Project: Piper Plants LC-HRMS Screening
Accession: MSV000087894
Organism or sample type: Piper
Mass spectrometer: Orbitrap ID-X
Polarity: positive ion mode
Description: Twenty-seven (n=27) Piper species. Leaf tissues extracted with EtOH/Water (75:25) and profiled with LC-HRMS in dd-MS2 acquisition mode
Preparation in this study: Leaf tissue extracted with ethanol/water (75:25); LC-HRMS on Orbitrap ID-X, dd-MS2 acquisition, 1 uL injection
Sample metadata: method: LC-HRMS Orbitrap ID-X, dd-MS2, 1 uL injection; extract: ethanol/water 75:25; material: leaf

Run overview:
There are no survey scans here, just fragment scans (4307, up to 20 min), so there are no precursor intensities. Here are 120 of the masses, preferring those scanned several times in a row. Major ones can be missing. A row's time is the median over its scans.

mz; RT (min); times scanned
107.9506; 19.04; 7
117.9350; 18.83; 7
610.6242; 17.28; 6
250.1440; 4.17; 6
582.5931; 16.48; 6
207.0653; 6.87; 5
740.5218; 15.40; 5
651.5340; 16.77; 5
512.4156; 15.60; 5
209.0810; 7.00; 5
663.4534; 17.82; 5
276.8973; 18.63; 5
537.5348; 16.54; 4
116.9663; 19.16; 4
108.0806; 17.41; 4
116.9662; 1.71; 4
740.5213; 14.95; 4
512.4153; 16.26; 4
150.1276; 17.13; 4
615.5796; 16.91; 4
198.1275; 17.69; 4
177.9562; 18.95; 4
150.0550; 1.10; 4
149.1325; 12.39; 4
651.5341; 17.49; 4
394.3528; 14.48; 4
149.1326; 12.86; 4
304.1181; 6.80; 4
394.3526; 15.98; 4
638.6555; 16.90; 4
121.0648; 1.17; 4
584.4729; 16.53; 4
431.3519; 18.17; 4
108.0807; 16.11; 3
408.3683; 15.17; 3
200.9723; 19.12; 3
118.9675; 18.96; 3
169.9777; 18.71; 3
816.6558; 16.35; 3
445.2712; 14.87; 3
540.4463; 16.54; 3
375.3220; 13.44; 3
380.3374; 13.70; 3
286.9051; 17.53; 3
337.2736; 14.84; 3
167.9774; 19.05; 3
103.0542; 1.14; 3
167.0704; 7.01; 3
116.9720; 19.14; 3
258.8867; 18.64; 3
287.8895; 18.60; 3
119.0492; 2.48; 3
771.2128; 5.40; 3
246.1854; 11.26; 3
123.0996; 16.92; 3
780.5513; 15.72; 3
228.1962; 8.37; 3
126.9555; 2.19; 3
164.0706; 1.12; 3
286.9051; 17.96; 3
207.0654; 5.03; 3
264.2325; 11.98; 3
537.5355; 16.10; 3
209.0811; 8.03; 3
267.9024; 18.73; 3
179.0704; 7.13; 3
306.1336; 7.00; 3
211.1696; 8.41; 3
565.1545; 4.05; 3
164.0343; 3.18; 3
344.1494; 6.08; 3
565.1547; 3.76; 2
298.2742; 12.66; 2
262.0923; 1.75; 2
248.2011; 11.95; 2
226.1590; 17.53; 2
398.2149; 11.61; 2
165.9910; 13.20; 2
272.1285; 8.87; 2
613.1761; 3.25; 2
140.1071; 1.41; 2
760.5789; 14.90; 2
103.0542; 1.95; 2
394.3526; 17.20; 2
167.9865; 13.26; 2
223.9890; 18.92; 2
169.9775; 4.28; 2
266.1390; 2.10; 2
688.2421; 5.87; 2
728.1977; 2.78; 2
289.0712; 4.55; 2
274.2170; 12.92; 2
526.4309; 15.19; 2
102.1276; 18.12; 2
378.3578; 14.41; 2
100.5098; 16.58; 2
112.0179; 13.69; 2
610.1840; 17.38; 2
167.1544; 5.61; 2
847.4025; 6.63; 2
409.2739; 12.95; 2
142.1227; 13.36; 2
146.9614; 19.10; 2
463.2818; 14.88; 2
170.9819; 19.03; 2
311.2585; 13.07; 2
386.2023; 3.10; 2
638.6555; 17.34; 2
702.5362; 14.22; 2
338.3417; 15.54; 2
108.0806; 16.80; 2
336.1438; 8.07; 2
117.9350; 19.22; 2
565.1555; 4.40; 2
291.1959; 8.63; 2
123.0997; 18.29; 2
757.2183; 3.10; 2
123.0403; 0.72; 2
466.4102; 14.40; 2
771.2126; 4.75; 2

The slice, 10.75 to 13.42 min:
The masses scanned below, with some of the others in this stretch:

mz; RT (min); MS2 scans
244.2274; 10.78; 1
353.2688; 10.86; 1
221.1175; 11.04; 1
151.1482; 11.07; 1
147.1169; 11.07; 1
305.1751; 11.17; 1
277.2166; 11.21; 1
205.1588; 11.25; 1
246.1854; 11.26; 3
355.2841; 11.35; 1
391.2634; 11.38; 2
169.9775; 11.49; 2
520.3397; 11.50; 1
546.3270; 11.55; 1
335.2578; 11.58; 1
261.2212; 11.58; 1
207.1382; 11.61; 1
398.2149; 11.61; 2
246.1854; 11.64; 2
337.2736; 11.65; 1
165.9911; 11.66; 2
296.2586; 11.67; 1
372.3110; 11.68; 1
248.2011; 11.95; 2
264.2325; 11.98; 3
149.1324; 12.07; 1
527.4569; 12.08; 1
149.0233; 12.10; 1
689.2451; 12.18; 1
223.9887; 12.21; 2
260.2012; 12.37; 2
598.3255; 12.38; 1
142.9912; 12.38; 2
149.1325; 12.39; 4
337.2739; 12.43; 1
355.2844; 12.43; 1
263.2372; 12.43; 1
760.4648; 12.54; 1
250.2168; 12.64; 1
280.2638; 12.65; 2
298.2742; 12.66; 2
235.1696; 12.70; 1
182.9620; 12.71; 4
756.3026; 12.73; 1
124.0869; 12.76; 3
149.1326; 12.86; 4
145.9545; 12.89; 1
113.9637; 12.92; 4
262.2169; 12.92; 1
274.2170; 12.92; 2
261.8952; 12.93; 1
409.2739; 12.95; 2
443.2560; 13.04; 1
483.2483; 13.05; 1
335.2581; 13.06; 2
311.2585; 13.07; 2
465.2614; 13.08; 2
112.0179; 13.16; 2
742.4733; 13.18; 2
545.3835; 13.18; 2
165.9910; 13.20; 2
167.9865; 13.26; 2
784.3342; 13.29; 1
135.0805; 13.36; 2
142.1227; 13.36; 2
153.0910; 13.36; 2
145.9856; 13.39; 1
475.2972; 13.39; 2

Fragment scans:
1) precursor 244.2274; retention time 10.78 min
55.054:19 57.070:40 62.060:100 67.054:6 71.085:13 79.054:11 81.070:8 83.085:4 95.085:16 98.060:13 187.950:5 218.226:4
Assigned product ions: 98.060 C5H8NO+, 95.085 C7H11+, 71.085 C5H11+, 62.060 C2H8NO+, 57.070 C4H9+, 55.054 C4H7+. N-acylethanolamine; NAE 12:0; C14H29NO2; [M+H]+.

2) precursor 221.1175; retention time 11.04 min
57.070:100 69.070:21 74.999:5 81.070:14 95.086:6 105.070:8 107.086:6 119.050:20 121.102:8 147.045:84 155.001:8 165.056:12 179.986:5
Likely formula C13H16O3 ([M+H]+, ion C13H17O3+). This scan alone may not settle the call. Estimated probability 0.91.
Structure candidates for C13H16O3 [M+H]+, most likely first: 3-(3-tert-butyl-4-hydroxyphenyl)prop-2-enoic acid, CC(C)(C)c1cc(C=CC(=O)O)ccc1O 0.13; 3-(5-tert-butyl-2-hydroxyphenyl)prop-2-enoic acid, CC(C)(C)c1ccc(O)c(C=CC(=O)O)c1 0.05; something else 0.82

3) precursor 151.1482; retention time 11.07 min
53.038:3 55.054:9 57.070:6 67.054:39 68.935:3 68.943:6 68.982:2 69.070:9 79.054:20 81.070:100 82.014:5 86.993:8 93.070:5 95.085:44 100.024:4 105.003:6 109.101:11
Peaks explained: 109.101 C8H13+, 95.085 C7H11+, 81.070 C6H9+, 79.054 C6H7+, 69.070 C5H9+, 67.054 C5H7+. Ion formula C11H19+; adduct and structure open. Estimated probability 1.00.

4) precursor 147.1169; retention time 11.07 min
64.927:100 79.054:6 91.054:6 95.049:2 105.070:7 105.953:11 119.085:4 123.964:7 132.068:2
Fragments: 119.085 C9H11+, 105.070 C8H9+, 91.054 C7H7+, 79.054 C6H7+. Ion formula C11H15+; adduct and structure open. Some main peaks are unassigned, so the spectrum may be mixed.

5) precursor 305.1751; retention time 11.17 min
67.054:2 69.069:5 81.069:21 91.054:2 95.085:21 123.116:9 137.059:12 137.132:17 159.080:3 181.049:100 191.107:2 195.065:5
Ion formula C18H25O4+; adduct and structure open. Estimated probability 1.00.

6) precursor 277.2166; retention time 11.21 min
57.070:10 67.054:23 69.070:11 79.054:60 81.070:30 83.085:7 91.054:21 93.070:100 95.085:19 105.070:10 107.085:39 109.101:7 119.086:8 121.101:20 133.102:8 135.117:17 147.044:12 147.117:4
Peaks explained: 107.085 C8H11+, 93.070 C7H9+, 81.070 C6H9+, 79.054 C6H7+. Ion formula C18H29O2+; adduct and structure open. Estimated probability 1.00.

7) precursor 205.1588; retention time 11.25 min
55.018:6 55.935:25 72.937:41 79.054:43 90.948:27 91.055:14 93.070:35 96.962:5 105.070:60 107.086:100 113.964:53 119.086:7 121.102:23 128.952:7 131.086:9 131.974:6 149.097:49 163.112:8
Fragments: 107.086 C8H11+, 105.070 C8H9+. Ion formula C14H21O+; adduct and structure open. Estimated probability 0.99.

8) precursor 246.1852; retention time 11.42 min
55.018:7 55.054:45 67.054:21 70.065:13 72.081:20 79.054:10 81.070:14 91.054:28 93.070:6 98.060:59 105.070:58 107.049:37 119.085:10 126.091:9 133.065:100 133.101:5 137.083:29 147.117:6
Fragment formulas: 133.065 C9H9O+, 107.049 C7H7O+, 105.070 C8H9+, 98.060 C5H8NO+, 91.054 C7H7+, 55.054 C4H7+. Ion formula C16H24NO+; adduct and structure open. Estimated probability 0.99. Class: Pyrrolidines.

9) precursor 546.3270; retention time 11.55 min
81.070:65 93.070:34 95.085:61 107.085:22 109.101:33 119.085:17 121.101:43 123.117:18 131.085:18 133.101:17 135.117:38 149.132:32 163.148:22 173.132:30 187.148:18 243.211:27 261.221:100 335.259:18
Assigned ions: 261.221 C18H29O+, 135.117 C10H15+, 121.101 C9H13+, 95.085 C7H11+, 93.070 C7H9+, 81.070 C6H9+. Likely formula C27H44O10 ([M+NH4]+, ion C27H48NO10+). Estimated probability 0.96.

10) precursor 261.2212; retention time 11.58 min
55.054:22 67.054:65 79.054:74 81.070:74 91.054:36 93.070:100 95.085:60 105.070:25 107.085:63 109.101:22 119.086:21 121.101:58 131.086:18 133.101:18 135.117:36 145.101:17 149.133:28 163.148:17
Fragments: 93.070 C7H9+, 81.070 C6H9+. Ion formula C18H29O+; adduct and structure open. Estimated probability 1.00.

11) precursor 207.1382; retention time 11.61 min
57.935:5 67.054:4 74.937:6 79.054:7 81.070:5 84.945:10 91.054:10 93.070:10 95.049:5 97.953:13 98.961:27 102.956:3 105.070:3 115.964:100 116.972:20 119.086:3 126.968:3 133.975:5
Peaks explained: 93.070 C7H9+, 91.054 C7H7+, 81.070 C6H9+, 79.054 C6H7+. Ion formula probably C13H19O2+. Some main peaks are unassigned, so the spectrum may be mixed.

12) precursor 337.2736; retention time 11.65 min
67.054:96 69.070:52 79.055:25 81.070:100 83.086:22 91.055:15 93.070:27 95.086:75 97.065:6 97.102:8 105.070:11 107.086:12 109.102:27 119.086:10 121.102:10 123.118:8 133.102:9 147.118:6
Fragments: 95.086 C7H11+, 81.070 C6H9+, 67.054 C5H7+. Lipid MG 18:2 (C21H38O4, [M+H-H2O]+); chains and positions are not fixed. Estimated probability 0.90.

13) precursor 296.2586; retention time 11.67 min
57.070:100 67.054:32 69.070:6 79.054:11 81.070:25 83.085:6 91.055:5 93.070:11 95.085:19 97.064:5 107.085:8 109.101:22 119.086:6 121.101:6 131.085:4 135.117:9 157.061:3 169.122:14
Fragments: 67.054 C5H7+, 57.070 C4H9+. Ion formula C18H34NO2+; adduct and structure open. Estimated probability 0.99.

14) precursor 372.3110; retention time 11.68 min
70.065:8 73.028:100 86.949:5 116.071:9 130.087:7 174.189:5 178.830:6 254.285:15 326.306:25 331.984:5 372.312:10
Peaks explained: 326.306 C20H40NO2+, 73.028 C3H5O2+. Ion formula C21H42NO4+; adduct and structure open. Estimated probability 0.98.

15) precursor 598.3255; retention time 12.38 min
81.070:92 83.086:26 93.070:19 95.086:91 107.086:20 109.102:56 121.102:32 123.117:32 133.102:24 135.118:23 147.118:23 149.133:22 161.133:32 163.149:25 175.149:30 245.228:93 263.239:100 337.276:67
Assigned product ions: 245.228 C15H33S+, 81.070 C6H9+. Ion formula C27H52NO11S+; adduct and structure open. Estimated probability 0.93.

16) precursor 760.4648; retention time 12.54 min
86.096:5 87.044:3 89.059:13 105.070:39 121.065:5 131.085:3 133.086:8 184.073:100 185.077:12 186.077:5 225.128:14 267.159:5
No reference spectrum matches. No formula scored well. Fragments with one fitting formula: 133.086 C6H13O3+, 121.065 C8H9O+, 105.070 C8H9+, 89.059 C4H9O2+.

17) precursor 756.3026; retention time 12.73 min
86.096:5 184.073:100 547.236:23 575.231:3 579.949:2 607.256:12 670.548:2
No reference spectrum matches. Formula candidates: C42H46NO12+, score 0.29.

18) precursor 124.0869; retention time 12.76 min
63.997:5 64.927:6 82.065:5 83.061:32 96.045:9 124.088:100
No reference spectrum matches. Formula candidates: C6H10N3+, score 0.16. Fragments with one fitting formula: 83.061 C4H7N2+, 82.065 C5H8N+.

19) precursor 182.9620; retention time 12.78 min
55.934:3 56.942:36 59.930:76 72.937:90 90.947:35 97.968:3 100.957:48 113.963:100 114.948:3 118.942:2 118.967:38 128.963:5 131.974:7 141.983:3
Likely inorganic or metal-containing ion. Estimated probability 0.80.

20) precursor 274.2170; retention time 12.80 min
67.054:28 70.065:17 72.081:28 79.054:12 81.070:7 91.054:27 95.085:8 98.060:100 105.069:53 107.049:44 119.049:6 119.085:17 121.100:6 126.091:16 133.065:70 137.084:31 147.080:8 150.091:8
Assigned ions: 133.065 C9H9O+, 107.049 C7H7O+, 105.069 C8H9+, 98.060 C5H8NO+, 72.081 C4H10N+, 67.054 C5H7+. Ion formula probably C18H28NO+. Estimated probability 0.68.

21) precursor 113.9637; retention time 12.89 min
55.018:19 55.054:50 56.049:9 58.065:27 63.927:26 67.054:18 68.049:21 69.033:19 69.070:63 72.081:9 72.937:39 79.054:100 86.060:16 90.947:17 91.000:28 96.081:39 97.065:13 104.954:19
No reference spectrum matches. No formula scored well.

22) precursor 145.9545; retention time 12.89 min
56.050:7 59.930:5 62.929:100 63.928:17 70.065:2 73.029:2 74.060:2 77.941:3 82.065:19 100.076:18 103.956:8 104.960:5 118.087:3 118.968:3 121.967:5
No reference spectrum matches. No formula scored well.

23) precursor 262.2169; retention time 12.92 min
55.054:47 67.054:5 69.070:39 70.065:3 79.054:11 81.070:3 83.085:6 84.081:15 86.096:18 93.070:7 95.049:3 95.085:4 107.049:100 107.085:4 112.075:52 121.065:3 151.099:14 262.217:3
Fragments: 112.075 C6H10NO+, 107.049 C7H7O+. A weak lead: FA 12:3 amide of piperidine, C17H27NO, [M+H]+. Estimated probability 0.66.

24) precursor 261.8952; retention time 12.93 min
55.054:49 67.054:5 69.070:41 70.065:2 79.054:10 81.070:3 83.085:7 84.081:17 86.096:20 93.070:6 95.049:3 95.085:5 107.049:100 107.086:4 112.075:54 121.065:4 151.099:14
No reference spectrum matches. No formula scored well. Fragments with one fitting formula: 55.054 C4H7+.

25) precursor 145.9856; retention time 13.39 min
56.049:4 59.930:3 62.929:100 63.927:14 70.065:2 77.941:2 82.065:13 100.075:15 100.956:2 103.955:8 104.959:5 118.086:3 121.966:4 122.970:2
Likely inorganic or metal-containing ion. Estimated probability 0.80.

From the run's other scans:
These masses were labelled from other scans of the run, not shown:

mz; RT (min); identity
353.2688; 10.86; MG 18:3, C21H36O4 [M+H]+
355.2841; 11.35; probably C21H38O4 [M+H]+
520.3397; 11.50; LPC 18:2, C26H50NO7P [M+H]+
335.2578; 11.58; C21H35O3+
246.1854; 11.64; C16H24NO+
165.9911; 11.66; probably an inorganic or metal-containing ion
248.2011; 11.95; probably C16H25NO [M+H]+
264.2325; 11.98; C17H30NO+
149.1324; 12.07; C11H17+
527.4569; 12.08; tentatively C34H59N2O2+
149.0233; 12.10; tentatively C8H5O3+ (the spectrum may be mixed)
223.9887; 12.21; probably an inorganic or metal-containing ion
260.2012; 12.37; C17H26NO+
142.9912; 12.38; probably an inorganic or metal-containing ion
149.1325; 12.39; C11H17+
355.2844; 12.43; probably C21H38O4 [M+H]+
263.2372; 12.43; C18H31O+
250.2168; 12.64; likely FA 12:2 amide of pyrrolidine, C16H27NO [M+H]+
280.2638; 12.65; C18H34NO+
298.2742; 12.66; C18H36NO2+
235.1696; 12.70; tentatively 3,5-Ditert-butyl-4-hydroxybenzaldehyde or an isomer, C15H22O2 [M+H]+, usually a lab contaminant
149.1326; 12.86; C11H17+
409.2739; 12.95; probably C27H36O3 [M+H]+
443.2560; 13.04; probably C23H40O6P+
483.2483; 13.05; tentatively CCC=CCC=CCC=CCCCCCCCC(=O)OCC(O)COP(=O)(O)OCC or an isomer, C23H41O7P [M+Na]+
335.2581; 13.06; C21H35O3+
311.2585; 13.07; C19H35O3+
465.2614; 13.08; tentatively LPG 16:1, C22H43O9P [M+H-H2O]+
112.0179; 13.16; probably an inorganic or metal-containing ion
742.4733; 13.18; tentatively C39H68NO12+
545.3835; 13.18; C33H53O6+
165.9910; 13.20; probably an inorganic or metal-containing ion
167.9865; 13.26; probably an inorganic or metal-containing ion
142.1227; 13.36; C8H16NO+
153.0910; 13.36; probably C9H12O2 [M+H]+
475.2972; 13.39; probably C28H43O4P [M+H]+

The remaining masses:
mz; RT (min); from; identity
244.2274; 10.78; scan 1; NAE 12:0, C14H29NO2 [M+H]+
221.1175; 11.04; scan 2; probably C13H16O3 [M+H]+
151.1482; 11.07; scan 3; C11H19+
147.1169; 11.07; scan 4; probably C11H15+ (the spectrum may be mixed)
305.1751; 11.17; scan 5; C18H25O4+
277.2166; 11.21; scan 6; C18H29O2+
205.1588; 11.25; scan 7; C14H21O+
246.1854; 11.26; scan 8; C16H24NO+
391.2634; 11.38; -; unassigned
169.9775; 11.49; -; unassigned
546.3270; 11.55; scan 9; probably C27H44O10 [M+NH4]+
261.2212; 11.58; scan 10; C18H29O+
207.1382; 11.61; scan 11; tentatively C13H19O2+ (the spectrum may be mixed)
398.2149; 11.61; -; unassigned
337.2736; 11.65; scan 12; MG 18:2, C21H38O4 [M+H-H2O]+
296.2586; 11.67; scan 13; C18H34NO2+
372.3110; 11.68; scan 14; C21H42NO4+
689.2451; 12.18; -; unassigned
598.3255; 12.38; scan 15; C27H52NO11S+
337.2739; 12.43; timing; probably [M+H-H2O]+ of the molecule that gives 355.2844 (C21H38O4)
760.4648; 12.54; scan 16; unassigned
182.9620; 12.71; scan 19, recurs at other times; probably an inorganic or metal-containing ion (perhaps background, or a peak's tail)
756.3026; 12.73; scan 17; unassigned
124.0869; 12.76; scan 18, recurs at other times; unassigned (perhaps background, or a peak's tail)
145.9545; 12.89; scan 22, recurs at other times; unassigned (perhaps background, or a peak's tail)
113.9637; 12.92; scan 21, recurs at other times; unassigned (perhaps background, or a peak's tail)
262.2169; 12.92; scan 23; tentatively FA 12:3 amide of piperidine, C17H27NO [M+H]+
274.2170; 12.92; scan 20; tentatively C18H28NO+
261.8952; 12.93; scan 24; unassigned
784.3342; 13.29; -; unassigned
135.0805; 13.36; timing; probably [M+H-H2O]+ of the molecule that gives 153.0910 (C9H12O2)
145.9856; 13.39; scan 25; probably an inorganic or metal-containing ion

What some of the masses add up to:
- At 12.43 min, 2 masses probably come from one molecule, C21H38O4: 355.2844 [M+H]+ and 337.2739 [M+H-H2O]+.
- At 13.36 min, 2 masses probably come from one molecule, C9H12O2: 153.0910 [M+H]+ and 135.0805 [M+H-H2O]+.